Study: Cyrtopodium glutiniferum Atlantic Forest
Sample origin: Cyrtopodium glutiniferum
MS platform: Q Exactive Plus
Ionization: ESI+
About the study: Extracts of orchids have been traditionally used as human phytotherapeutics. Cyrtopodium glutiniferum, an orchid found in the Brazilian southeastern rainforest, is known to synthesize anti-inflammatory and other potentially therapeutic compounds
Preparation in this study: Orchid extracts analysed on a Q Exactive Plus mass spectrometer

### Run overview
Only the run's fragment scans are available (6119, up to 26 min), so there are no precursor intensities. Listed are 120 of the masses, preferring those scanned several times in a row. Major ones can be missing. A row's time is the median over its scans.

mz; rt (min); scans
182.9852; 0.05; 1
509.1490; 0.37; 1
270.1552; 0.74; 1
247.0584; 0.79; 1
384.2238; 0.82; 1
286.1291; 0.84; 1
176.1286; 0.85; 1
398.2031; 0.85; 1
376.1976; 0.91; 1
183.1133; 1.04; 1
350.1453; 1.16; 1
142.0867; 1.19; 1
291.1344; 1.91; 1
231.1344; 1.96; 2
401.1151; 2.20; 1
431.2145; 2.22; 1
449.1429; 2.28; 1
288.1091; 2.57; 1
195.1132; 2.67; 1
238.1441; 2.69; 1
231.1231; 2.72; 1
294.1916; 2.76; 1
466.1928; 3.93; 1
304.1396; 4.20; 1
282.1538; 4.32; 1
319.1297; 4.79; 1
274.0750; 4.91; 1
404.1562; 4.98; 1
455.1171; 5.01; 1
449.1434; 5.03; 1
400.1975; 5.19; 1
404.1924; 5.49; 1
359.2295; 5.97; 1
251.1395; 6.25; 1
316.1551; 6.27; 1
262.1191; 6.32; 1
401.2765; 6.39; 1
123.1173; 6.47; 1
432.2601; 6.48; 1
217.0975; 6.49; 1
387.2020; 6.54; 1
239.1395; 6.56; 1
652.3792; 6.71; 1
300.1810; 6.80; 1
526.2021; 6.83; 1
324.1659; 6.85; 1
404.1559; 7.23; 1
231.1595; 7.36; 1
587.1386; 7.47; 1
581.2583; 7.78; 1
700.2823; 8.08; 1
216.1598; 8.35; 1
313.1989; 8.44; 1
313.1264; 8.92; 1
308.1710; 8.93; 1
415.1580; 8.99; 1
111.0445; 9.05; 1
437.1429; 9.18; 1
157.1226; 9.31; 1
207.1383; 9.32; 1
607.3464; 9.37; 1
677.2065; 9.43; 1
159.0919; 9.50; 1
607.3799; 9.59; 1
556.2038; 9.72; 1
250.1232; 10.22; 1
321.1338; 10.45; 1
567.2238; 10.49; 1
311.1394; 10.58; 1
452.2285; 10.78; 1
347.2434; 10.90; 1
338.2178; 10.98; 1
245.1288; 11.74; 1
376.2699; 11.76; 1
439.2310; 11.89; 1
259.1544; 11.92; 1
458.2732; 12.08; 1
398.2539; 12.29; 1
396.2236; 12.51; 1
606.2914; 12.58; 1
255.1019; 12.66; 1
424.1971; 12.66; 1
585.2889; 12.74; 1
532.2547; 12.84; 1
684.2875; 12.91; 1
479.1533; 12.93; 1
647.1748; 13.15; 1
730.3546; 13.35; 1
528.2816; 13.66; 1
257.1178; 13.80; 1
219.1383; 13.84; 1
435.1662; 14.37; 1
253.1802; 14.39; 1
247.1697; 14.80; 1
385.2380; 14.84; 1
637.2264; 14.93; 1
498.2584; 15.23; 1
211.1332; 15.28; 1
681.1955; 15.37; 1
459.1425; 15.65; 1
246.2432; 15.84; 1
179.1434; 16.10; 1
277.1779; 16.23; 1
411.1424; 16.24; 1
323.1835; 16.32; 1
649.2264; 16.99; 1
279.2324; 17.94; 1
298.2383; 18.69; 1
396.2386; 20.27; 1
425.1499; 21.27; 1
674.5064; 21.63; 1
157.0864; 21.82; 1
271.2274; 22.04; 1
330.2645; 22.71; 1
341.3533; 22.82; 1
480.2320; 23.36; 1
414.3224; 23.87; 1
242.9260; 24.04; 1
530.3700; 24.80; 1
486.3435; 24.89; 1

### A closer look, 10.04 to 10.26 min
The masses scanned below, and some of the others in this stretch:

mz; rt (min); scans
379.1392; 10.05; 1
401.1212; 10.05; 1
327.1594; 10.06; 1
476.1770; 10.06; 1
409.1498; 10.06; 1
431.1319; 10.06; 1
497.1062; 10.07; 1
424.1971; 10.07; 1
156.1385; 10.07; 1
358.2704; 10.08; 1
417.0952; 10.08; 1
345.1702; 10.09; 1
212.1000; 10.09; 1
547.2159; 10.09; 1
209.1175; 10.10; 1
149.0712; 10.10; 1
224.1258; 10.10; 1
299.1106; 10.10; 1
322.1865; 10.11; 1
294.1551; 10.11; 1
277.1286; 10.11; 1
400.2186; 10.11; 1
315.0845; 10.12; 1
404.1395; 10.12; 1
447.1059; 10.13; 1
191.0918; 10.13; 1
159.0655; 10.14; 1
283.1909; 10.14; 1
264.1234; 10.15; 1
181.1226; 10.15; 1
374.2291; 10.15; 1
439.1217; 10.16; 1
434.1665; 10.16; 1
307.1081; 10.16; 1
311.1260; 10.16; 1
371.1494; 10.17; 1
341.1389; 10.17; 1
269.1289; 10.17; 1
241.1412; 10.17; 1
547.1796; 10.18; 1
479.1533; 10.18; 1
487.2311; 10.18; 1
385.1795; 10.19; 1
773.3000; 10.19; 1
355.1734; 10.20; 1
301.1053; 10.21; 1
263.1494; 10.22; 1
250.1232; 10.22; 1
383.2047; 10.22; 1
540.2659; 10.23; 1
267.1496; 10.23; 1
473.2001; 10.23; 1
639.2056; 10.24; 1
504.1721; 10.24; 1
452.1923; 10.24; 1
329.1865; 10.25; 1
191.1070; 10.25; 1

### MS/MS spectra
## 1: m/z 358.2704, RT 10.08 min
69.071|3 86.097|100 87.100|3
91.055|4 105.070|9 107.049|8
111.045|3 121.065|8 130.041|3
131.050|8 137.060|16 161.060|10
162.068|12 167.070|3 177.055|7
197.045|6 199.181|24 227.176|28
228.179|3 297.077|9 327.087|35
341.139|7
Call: Likely formula C18H35N3O4 ([M+H]+, ion C18H36N3O4+). A better scan would help confirm this.
Fragment ions: m/z 86.097 C5H12N+; m/z 91.055 C7H7+; m/z 105.070 C8H9+; m/z 107.049 C7H7O+; m/z 121.065 C8H9O+; m/z 131.050 C9H7O+; m/z 137.060 C8H9O2+; m/z 161.060 C10H9O2+; m/z 162.068 C8H8N3O+; m/z 177.055 C10H9O3+; m/z 199.181 C11H23N2O+; m/z 227.176 C12H23N2O2+
Chance of each structure for C18H35N3O4 [M+H]+: 12% Leu-leu-leu, CC(C)CC(N)C(=O)NC(CC(C)C)C(=O)NC(CC(C)C)C(=O)O; 3% Ile-Ile-Ile, CCC(C)C(N)C(=O)NC(C(=O)NC(C(=O)O)C(C)CC)C(C)CC; 85% other

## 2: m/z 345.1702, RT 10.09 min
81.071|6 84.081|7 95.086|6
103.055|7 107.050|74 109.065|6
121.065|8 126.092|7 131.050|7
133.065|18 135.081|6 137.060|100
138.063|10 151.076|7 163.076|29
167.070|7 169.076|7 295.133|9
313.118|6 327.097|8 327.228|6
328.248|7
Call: Likely formula C20H24O5 ([M+H]+, ion C20H25O5+).
Fragment ions: m/z 81.071 C6H9+; m/z 95.086 C7H11+; m/z 103.055 C8H7+; m/z 107.050 C7H7O+; m/z 109.065 C7H9O+; m/z 121.065 C8H9O+; m/z 131.050 C9H7O+; m/z 133.065 C9H9O+; m/z 135.081 C9H11O+; m/z 137.060 C8H9O2+; m/z 151.076 C9H11O2+; m/z 163.076 C10H11O2+; m/z 167.070 C9H11O3+

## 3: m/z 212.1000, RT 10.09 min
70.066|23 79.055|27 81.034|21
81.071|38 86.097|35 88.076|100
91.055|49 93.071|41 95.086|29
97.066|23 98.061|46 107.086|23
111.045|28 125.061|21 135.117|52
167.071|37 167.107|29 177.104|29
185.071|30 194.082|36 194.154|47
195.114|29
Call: By mass alone: 135.117 C10H15+, 98.061 C5H8NO+, 88.076 C4H10NO+, 86.097 C5H12N+, 70.066 C4H8N+. Formula: undetermined. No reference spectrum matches.

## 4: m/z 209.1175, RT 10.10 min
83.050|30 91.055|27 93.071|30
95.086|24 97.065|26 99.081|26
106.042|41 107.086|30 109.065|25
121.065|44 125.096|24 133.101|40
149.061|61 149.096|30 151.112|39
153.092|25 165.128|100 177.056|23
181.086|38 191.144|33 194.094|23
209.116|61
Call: Ion formula C12H17O3+; adduct and structure open.
Fragment ions: m/z 83.050 C5H7O+; m/z 91.055 C7H7+; m/z 93.071 C7H9+; m/z 95.086 C7H11+; m/z 97.065 C6H9O+; m/z 99.081 C6H11O+; m/z 106.042 C7H6O+•; m/z 107.086 C8H11+; m/z 109.065 C7H9O+; m/z 121.065 C8H9O+; m/z 125.096 C8H13O+; m/z 133.101 C10H13+; m/z 149.061 C9H9O2+; m/z 149.096 C10H13O+; m/z 151.112 C10H15O+; m/z 153.092 C9H13O2+; m/z 165.128 C11H17O+; m/z 181.086 C10H13O3+; m/z 194.094 C11H14O3+•; m/z 209.116 C12H17O3+ (precursor)

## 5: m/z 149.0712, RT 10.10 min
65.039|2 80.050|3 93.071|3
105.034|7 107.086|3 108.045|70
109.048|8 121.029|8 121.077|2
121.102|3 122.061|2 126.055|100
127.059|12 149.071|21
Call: Best ion formula, uncertain: C8H9N2O+.

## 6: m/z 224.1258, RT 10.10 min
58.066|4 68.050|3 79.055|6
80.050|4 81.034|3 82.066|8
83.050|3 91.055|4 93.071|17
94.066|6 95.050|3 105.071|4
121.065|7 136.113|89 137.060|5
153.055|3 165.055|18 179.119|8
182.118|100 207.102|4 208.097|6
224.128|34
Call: Best ion formula, uncertain: C12H18NO3+.
Fragment ions: m/z 58.066 C3H8N+; m/z 79.055 C6H7+; m/z 82.066 C5H8N+; m/z 91.055 C7H7+; m/z 93.071 C7H9+; m/z 94.066 C6H8N+; m/z 105.071 C8H9+; m/z 121.065 C8H9O+; m/z 136.113 C9H14N+; m/z 137.060 C8H9O2+; m/z 165.055 C9H9O3+; m/z 182.118 C10H16NO2+; m/z 208.097 C11H14NO3+; m/z 224.128 C12H18NO3+ (precursor)

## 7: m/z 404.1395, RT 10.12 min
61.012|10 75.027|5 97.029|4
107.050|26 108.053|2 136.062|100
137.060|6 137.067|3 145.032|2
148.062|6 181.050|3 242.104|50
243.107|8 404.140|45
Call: Ranked ion formulas (unconfirmed): C18H22N5O4S+, score 0.66. Top candidate: [M+H]+ of C18H21N5O4S. Assuming C18H22N5O4S+: peaks explained: 242.104 C12H12N5O+, 137.060 C8H9O2+, 107.050 C7H7O+, 97.029 C5H5O2+, 75.027 C3H7S+, 61.012 C2H5S+. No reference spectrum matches.

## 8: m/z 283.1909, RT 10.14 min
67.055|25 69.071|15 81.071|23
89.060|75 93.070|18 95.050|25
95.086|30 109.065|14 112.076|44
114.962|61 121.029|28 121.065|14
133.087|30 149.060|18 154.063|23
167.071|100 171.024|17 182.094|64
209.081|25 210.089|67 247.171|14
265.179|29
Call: Likely formula C16H26O4 ([M+H]+, ion C16H27O4+).
Fragment ions: m/z 67.055 C5H7+; m/z 69.071 C5H9+; m/z 81.071 C6H9+; m/z 93.070 C7H9+; m/z 95.050 C6H7O+; m/z 95.086 C7H11+; m/z 109.065 C7H9O+; m/z 121.029 C7H5O2+; m/z 121.065 C8H9O+; m/z 149.060 C9H9O2+; m/z 154.063 C8H10O3+•; m/z 167.071 C9H11O3+; m/z 182.094 C10H14O3+•; m/z 247.171 C16H23O2+

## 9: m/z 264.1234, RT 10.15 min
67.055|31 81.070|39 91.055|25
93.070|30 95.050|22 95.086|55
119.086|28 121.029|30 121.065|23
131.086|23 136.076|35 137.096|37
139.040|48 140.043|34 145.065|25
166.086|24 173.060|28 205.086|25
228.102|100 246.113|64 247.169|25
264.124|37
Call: Ion formula C14H18NO4+; adduct and structure open.
Fragment ions: m/z 67.055 C5H7+; m/z 81.070 C6H9+; m/z 91.055 C7H7+; m/z 93.070 C7H9+; m/z 95.050 C6H7O+; m/z 95.086 C7H11+; m/z 119.086 C9H11+; m/z 121.029 C7H5O2+; m/z 121.065 C8H9O+; m/z 131.086 C10H11+; m/z 136.076 C8H10NO+; m/z 137.096 C9H13O+; m/z 139.040 C7H7O3+; m/z 145.065 C10H9O+; m/z 166.086 C9H12NO2+; m/z 173.060 C11H9O2+; m/z 205.086 C12H13O3+; m/z 228.102 C14H14NO2+; m/z 264.124 C14H18NO4+ (precursor)

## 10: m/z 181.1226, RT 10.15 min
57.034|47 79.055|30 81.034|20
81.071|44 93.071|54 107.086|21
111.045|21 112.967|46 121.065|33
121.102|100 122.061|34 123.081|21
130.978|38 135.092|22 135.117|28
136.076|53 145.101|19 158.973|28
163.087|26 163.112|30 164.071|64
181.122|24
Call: Ion formula C11H17O2+; adduct and structure open.
Fragment ions: m/z 57.034 C3H5O+; m/z 79.055 C6H7+; m/z 81.034 C5H5O+; m/z 81.071 C6H9+; m/z 93.071 C7H9+; m/z 107.086 C8H11+; m/z 111.045 C6H7O2+; m/z 121.065 C8H9O+; m/z 121.102 C9H13+; m/z 123.081 C8H11O+; m/z 135.117 C10H15+; m/z 145.101 C11H13+; m/z 163.112 C11H15O+; m/z 181.122 C11H17O2+ (precursor)
Chance of each structure for C11H16O2 [M+H]+: 34% Dihydroactinidiolide, CC1(C)CCCC2(C)OC(=O)C=C12; 66% other

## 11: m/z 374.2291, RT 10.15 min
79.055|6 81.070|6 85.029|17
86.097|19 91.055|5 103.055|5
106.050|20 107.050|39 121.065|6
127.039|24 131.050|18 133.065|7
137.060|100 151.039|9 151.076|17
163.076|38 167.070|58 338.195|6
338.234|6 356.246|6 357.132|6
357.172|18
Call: By mass alone: 131.050 C9H7O+, 127.039 C6H7O3+, 121.065 C8H9O+, 107.050 C7H7O+, 106.050 C3H8NO3+, 103.055 C8H7+, 91.055 C7H7+, 86.097 C5H12N+, 85.029 C4H5O2+, 81.070 C6H9+, 79.055 C6H7+. Formula: undetermined. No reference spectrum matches.

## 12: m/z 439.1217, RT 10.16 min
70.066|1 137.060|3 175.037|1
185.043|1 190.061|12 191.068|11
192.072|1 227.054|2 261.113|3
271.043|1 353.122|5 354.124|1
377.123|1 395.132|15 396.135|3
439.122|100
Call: Likely formula C18H24O11 ([M+Na]+, ion C18H24NaO11+).
Fragment ions: m/z 137.060 C8H9O2+; m/z 175.037 C8H8NaO3+; m/z 190.061 C9H11NaO3+•; m/z 191.068 C9H12NaO3+; m/z 227.054 C8H12NaO6+; m/z 261.113 C15H17O4+; m/z 353.122 C15H22NaO8+; m/z 395.132 C17H24NaO9+; m/z 439.122 C18H24NaO11+ (precursor)
Chance of each structure for C18H24O11 [M+Na]+: 15% COc1cc(C)cc(OC)c1OC1OC(COC(=O)CC(=O)O)C(O)C(O)C1O (in silico); 3% COc1cc(CCO)ccc1OC1OC(COC(=O)CC(=O)O)C(O)C(O)C1O (in silico); 82% other

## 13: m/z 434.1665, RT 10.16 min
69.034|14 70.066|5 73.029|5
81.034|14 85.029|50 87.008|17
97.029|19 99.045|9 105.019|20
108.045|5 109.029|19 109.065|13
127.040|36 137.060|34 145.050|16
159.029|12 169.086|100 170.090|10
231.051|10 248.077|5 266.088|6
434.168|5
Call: Appears at about the same time as scan 12, and the two masses fit one molecule, C18H24O11, as [M+Na]+ there and [M+NH4]+ here. That would make the ion C18H28NO11+.
Fragment ions: m/z 69.034 C4H5O+; m/z 73.029 C3H5O2+; m/z 81.034 C5H5O+; m/z 85.029 C4H5O2+; m/z 87.008 C3H3O3+; m/z 97.029 C5H5O2+; m/z 99.045 C5H7O2+; m/z 105.019 C3H5O4+; m/z 109.029 C6H5O2+; m/z 109.065 C7H9O+; m/z 127.040 C6H7O3+; m/z 137.060 C8H9O2+; m/z 145.050 C6H9O4+; m/z 159.029 C6H7O5+; m/z 169.086 C9H13O3+; m/z 231.051 C9H11O7+; m/z 248.077 C9H14NO7+; m/z 266.088 C9H16NO8+; m/z 434.168 C18H28NO11+ (precursor)

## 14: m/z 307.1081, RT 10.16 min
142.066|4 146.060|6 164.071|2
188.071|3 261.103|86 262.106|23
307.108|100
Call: Likely formula C18H14N2O3 ([M+H]+, ion C18H15N2O3+).
Fragment ions: m/z 142.066 C10H8N+; m/z 146.060 C9H8NO+; m/z 261.103 C17H13N2O+; m/z 307.108 C18H15N2O3+ (precursor)

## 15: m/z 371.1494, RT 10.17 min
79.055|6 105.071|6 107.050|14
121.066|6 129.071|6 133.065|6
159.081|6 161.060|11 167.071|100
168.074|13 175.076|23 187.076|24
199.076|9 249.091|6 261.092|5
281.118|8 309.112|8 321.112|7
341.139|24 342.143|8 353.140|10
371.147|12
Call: Best ion formula, uncertain: C21H23O6+.
Fragment ions: m/z 79.055 C6H7+; m/z 105.071 C8H9+; m/z 107.050 C7H7O+; m/z 121.066 C8H9O+; m/z 129.071 C10H9+; m/z 133.065 C9H9O+; m/z 159.081 C11H11O+; m/z 161.060 C10H9O2+; m/z 167.071 C9H11O3+; m/z 175.076 C11H11O2+; m/z 187.076 C12H11O2+; m/z 199.076 C13H11O2+; m/z 261.092 C18H13O2+; m/z 341.139 C20H21O5+; m/z 353.140 C21H21O5+; m/z 371.147 C21H23O6+ (precursor)
Chance of each structure for C21H24O7 [M+H-H2O]+: 20% Simulanol, COc1cc(C2Oc3c(OC)cc(C=CCO)cc3C2CO)cc(OC)c1O; 80% other

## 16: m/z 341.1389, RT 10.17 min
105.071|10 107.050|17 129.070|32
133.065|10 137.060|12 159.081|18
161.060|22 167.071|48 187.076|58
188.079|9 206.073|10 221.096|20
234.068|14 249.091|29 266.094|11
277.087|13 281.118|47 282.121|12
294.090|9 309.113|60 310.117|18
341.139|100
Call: Ion formula C20H21O5+; adduct and structure open.
Fragment ions: m/z 105.071 C8H9+; m/z 107.050 C7H7O+; m/z 129.070 C10H9+; m/z 133.065 C9H9O+; m/z 137.060 C8H9O2+; m/z 159.081 C11H11O+; m/z 161.060 C10H9O2+; m/z 167.071 C9H11O3+; m/z 187.076 C12H11O2+; m/z 206.073 C15H10O+•; m/z 234.068 C16H10O2+•; m/z 249.091 C17H13O2+; m/z 277.087 C18H13O3+; m/z 281.118 C18H17O3+; m/z 294.090 C18H14O4+•; m/z 341.139 C20H21O5+ (precursor)

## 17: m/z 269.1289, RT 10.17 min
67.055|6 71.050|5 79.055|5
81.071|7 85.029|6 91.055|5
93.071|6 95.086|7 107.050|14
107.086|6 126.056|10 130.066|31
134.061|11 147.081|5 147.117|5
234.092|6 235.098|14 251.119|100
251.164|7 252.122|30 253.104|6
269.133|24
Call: Likely formula C16H16N2O2 ([M+H]+, ion C16H17N2O2+).
Fragment ions: m/z 67.055 C5H7+; m/z 71.050 C4H7O+; m/z 79.055 C6H7+; m/z 81.071 C6H9+; m/z 85.029 C4H5O2+; m/z 91.055 C7H7+; m/z 93.071 C7H9+; m/z 95.086 C7H11+; m/z 107.050 C7H7O+; m/z 107.086 C8H11+; m/z 126.056 C6H8NO2+; m/z 130.066 C9H8N+; m/z 134.061 C8H8NO+; m/z 147.081 C10H11O+; m/z 234.092 C16H12NO+; m/z 251.119 C16H15N2O+; m/z 269.133 C16H17N2O2+ (precursor)

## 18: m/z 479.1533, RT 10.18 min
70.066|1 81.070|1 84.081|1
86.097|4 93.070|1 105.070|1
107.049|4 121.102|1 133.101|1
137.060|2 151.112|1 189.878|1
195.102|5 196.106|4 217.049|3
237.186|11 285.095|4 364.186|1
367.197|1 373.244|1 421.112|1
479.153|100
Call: By mass alone: 121.102 C9H13+, 107.049 C7H7O+, 105.070 C8H9+, 93.070 C7H9+, 86.097 C5H12N+, 84.081 C5H10N+, 81.070 C6H9+, 70.066 C4H8N+. Formula: undetermined. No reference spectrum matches.

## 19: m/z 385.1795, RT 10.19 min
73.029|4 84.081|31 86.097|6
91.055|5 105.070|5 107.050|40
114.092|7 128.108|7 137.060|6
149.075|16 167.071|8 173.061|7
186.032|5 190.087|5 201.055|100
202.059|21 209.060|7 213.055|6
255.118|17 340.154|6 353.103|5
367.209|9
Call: By mass alone: 128.108 C7H14NO+, 114.092 C6H12NO+, 107.050 C7H7O+, 86.097 C5H12N+, 84.081 C5H10N+. Ranked ion formulas (unconfirmed): C18H29N2O5S+, score 0.19. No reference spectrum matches.

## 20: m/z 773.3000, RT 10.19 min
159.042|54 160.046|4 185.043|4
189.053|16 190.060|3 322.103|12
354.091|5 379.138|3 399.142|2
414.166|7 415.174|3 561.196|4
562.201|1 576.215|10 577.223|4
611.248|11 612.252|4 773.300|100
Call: Likely formula C37H50O16 ([M+Na]+, ion C37H50NaO16+).
Fragment ions: m/z 159.042 C8H8NaO2+; m/z 185.043 C6H10NaO5+; m/z 189.053 C9H10NaO3+; m/z 322.103 C14H19NaO7+•; m/z 379.138 C17H24NaO8+; m/z 414.166 C21H27NaO7+•; m/z 415.174 C21H28NaO7+; m/z 561.196 C26H34NaO12+; m/z 773.300 C37H50NaO16+ (precursor)

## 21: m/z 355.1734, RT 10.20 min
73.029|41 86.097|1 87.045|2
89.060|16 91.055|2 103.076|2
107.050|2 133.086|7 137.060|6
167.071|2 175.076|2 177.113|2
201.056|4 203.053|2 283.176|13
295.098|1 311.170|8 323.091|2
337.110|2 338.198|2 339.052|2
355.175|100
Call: Likely formula C16H28O7 ([M+Na]+, ion C16H28NaO7+).
Fragment ions: m/z 73.029 C3H5O2+; m/z 87.045 C4H7O2+; m/z 89.060 C4H9O2+; m/z 91.055 C7H7+; m/z 103.076 C5H11O2+; m/z 133.086 C6H13O3+; m/z 137.060 C8H9O2+; m/z 167.071 C9H11O3+; m/z 175.076 C11H11O2+; m/z 177.113 C8H17O4+; m/z 203.053 C6H12NaO6+; m/z 355.175 C16H28NaO7+ (precursor)

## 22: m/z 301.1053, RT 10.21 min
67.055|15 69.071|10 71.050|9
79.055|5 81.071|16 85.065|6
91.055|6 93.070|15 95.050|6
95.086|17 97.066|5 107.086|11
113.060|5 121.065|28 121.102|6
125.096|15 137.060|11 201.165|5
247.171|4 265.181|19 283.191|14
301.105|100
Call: Likely the lipid MG 9:1;O2 (C12H22O6, [M+K]+). This ion alone may not settle the call.
Fragment ions: m/z 67.055 C5H7+; m/z 69.071 C5H9+; m/z 71.050 C4H7O+; m/z 79.055 C6H7+; m/z 81.071 C6H9+; m/z 85.065 C5H9O+; m/z 91.055 C7H7+; m/z 93.070 C7H9+; m/z 95.050 C6H7O+; m/z 95.086 C7H11+; m/z 97.066 C6H9O+; m/z 107.086 C8H11+; m/z 113.060 C6H9O2+; m/z 121.065 C8H9O+; m/z 121.102 C9H13+; m/z 125.096 C8H13O+; m/z 137.060 C8H9O2+; m/z 301.105 C12H22KO6+ (precursor)

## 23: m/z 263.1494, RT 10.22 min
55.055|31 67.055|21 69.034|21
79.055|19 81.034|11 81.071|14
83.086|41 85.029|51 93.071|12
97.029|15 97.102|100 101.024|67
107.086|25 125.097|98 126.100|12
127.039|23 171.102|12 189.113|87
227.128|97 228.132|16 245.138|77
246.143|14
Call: Comes out with scan 22, and together they fit one molecule, C12H22O6, as [M+K]+ there and [M+H]+ here. C12H22O6, [M+H]+: MG 9:1;O2 or an isomer (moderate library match).
Fragment ions: m/z 55.055 C4H7+; m/z 67.055 C5H7+; m/z 69.034 C4H5O+; m/z 79.055 C6H7+; m/z 81.071 C6H9+; m/z 83.086 C6H11+; m/z 93.071 C7H9+; m/z 97.102 C7H13+; m/z 107.086 C8H11+; m/z 125.097 C8H13O+; m/z 171.102 C9H15O3+; m/z 189.113 C9H17O4+; m/z 227.128 C12H19O4+

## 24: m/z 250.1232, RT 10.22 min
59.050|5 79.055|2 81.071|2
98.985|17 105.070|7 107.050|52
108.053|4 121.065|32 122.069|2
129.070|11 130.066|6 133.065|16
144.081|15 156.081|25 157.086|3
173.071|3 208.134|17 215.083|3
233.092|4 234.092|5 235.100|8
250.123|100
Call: Likely formula C17H15NO ([M+H]+, ion C17H16NO+).
Fragment ions: m/z 59.050 C3H7O+; m/z 81.071 C6H9+; m/z 105.070 C8H9+; m/z 107.050 C7H7O+; m/z 121.065 C8H9O+; m/z 129.070 C10H9+; m/z 130.066 C9H8N+; m/z 133.065 C9H9O+; m/z 144.081 C10H10N+; m/z 156.081 C11H10N+; m/z 234.092 C16H12NO+; m/z 235.100 C16H13NO+•; m/z 250.123 C17H16NO+ (precursor)

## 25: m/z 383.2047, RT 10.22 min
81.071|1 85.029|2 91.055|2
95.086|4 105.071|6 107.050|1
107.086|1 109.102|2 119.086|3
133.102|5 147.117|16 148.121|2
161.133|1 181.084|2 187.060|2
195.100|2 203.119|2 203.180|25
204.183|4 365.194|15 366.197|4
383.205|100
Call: Likely formula C18H32O7 ([M+Na]+, ion C18H32NaO7+).
Fragment ions: m/z 81.071 C6H9+; m/z 85.029 C4H5O2+; m/z 91.055 C7H7+; m/z 95.086 C7H11+; m/z 105.071 C8H9+; m/z 107.050 C7H7O+; m/z 107.086 C8H11+; m/z 109.102 C8H13+; m/z 119.086 C9H11+; m/z 133.102 C10H13+; m/z 147.117 C11H15+; m/z 161.133 C12H17+; m/z 181.084 C8H14NaO3+; m/z 187.060 C8H11O5+; m/z 195.100 C9H16NaO3+; m/z 203.180 C15H23+; m/z 365.194 C18H30NaO6+; m/z 383.205 C18H32NaO7+ (precursor)

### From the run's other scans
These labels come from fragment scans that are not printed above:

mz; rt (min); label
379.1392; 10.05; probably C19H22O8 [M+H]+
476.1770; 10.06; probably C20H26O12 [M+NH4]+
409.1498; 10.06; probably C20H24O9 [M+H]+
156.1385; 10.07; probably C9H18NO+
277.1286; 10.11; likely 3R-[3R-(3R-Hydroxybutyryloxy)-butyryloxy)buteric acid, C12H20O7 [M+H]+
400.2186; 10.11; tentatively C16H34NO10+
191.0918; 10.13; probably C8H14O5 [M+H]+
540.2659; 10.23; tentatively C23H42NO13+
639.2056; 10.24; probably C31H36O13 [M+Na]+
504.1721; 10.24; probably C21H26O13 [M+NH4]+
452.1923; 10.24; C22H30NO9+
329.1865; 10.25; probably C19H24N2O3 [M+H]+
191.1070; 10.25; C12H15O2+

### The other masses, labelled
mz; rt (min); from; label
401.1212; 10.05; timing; probably [M+Na]+ of the molecule that gives 379.1392 (C19H22O8)
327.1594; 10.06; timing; probably [M+H-H2O]+ of the molecule that gives 345.1702 (C20H24O5)
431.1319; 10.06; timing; probably [M+Na]+ of the molecule that gives 409.1498 (C20H24O9)
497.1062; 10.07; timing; probably [M+K]+ of the molecule that gives 476.1770 (C20H26O12)
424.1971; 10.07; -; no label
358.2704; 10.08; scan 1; probably C18H35N3O4 [M+H]+
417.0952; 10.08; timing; probably [M+K]+ of the molecule that gives 379.1392 (C19H22O8)
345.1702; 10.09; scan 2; probably C20H24O5 [M+H]+
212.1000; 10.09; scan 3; no label
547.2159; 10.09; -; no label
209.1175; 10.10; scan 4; C12H17O3+
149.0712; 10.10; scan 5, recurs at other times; tentatively C8H9N2O+ (perhaps background, or a peak's tail)
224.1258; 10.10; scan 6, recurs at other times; tentatively C12H18NO3+ (perhaps background, or a peak's tail)
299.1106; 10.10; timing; probably [M+Na]+ of the molecule that gives 277.1286 (C12H20O7)
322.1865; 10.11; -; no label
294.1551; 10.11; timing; probably [M+NH4]+ of the molecule that gives 277.1286 (C12H20O7)
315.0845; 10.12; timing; probably [M+K]+ of the molecule that gives 277.1286 (C12H20O7)
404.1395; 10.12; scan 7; no label
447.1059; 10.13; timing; probably [M+K]+ of the molecule that gives 409.1498 (C20H24O9)
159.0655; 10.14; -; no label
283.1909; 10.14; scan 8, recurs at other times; probably C16H26O4 [M+H]+ (perhaps background, or a peak's tail)
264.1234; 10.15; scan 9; C14H18NO4+
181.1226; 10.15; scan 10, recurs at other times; C11H17O2+ (perhaps background, or a peak's tail)
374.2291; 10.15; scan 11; no label
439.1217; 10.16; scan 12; probably C18H24O11 [M+Na]+
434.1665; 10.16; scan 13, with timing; probably [M+NH4]+ of the molecule that gives 439.1217 (C18H24O11)
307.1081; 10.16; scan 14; probably C18H14N2O3 [M+H]+
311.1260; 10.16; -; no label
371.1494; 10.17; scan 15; tentatively C21H23O6+
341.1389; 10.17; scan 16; C20H21O5+
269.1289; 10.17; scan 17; probably C16H16N2O2 [M+H]+
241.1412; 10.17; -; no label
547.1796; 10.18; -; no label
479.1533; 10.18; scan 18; no label
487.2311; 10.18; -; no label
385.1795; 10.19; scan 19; no label
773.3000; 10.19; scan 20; probably C37H50O16 [M+Na]+
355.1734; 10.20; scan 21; probably C16H28O7 [M+Na]+
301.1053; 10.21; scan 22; likely MG 9:1;O2, C12H22O6 [M+K]+
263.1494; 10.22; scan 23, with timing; probably [M+H]+ of the molecule that gives 301.1053 (likely MG 9:1;O2)
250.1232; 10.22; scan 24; probably C17H15NO [M+H]+
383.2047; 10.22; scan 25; probably C18H32O7 [M+Na]+
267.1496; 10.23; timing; probably [M+NH4]+ of the molecule that gives 250.1232 (C17H15NO)
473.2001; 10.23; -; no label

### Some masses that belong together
- At 10.05 min, 3 masses probably come from one molecule, C19H22O8: 379.1392 [M+H]+, 401.1212 [M+Na]+ and 417.0952 [M+K]+.
- At 10.06 min, 2 masses probably come from one molecule, C20H26O12: 476.1770 [M+NH4]+ and 497.1062 [M+K]+.
- At 10.06 min, 3 masses probably come from one molecule, C20H24O9: 409.1498 [M+H]+, 431.1319 [M+Na]+ and 447.1059 [M+K]+.
- At 10.09 min, 2 masses probably come from one molecule, C20H24O5: 345.1702 [M+H]+ and 327.1594 [M+H-H2O]+.
- At 10.11 min, 4 masses probably come from one molecule, likely 3R-[3R-(3R-Hydroxybutyryloxy)-butyryloxy)buteric acid (C12H20O7): 277.1286 [M+H]+, 299.1106 [M+Na]+, 294.1551 [M+NH4]+ and 315.0845 [M+K]+.
- At 10.16 min, 2 masses probably come from one molecule, C18H24O11: 439.1217 [M+Na]+ and 434.1665 [M+NH4]+.
- At 10.21 min, 2 masses probably come from one molecule, likely MG 9:1;O2 (C12H22O6): 301.1053 [M+K]+ and 263.1494 [M+H]+.
- At 10.22 min, 2 masses probably come from one molecule, C17H15NO: 250.1232 [M+H]+ and 267.1496 [M+NH4]+.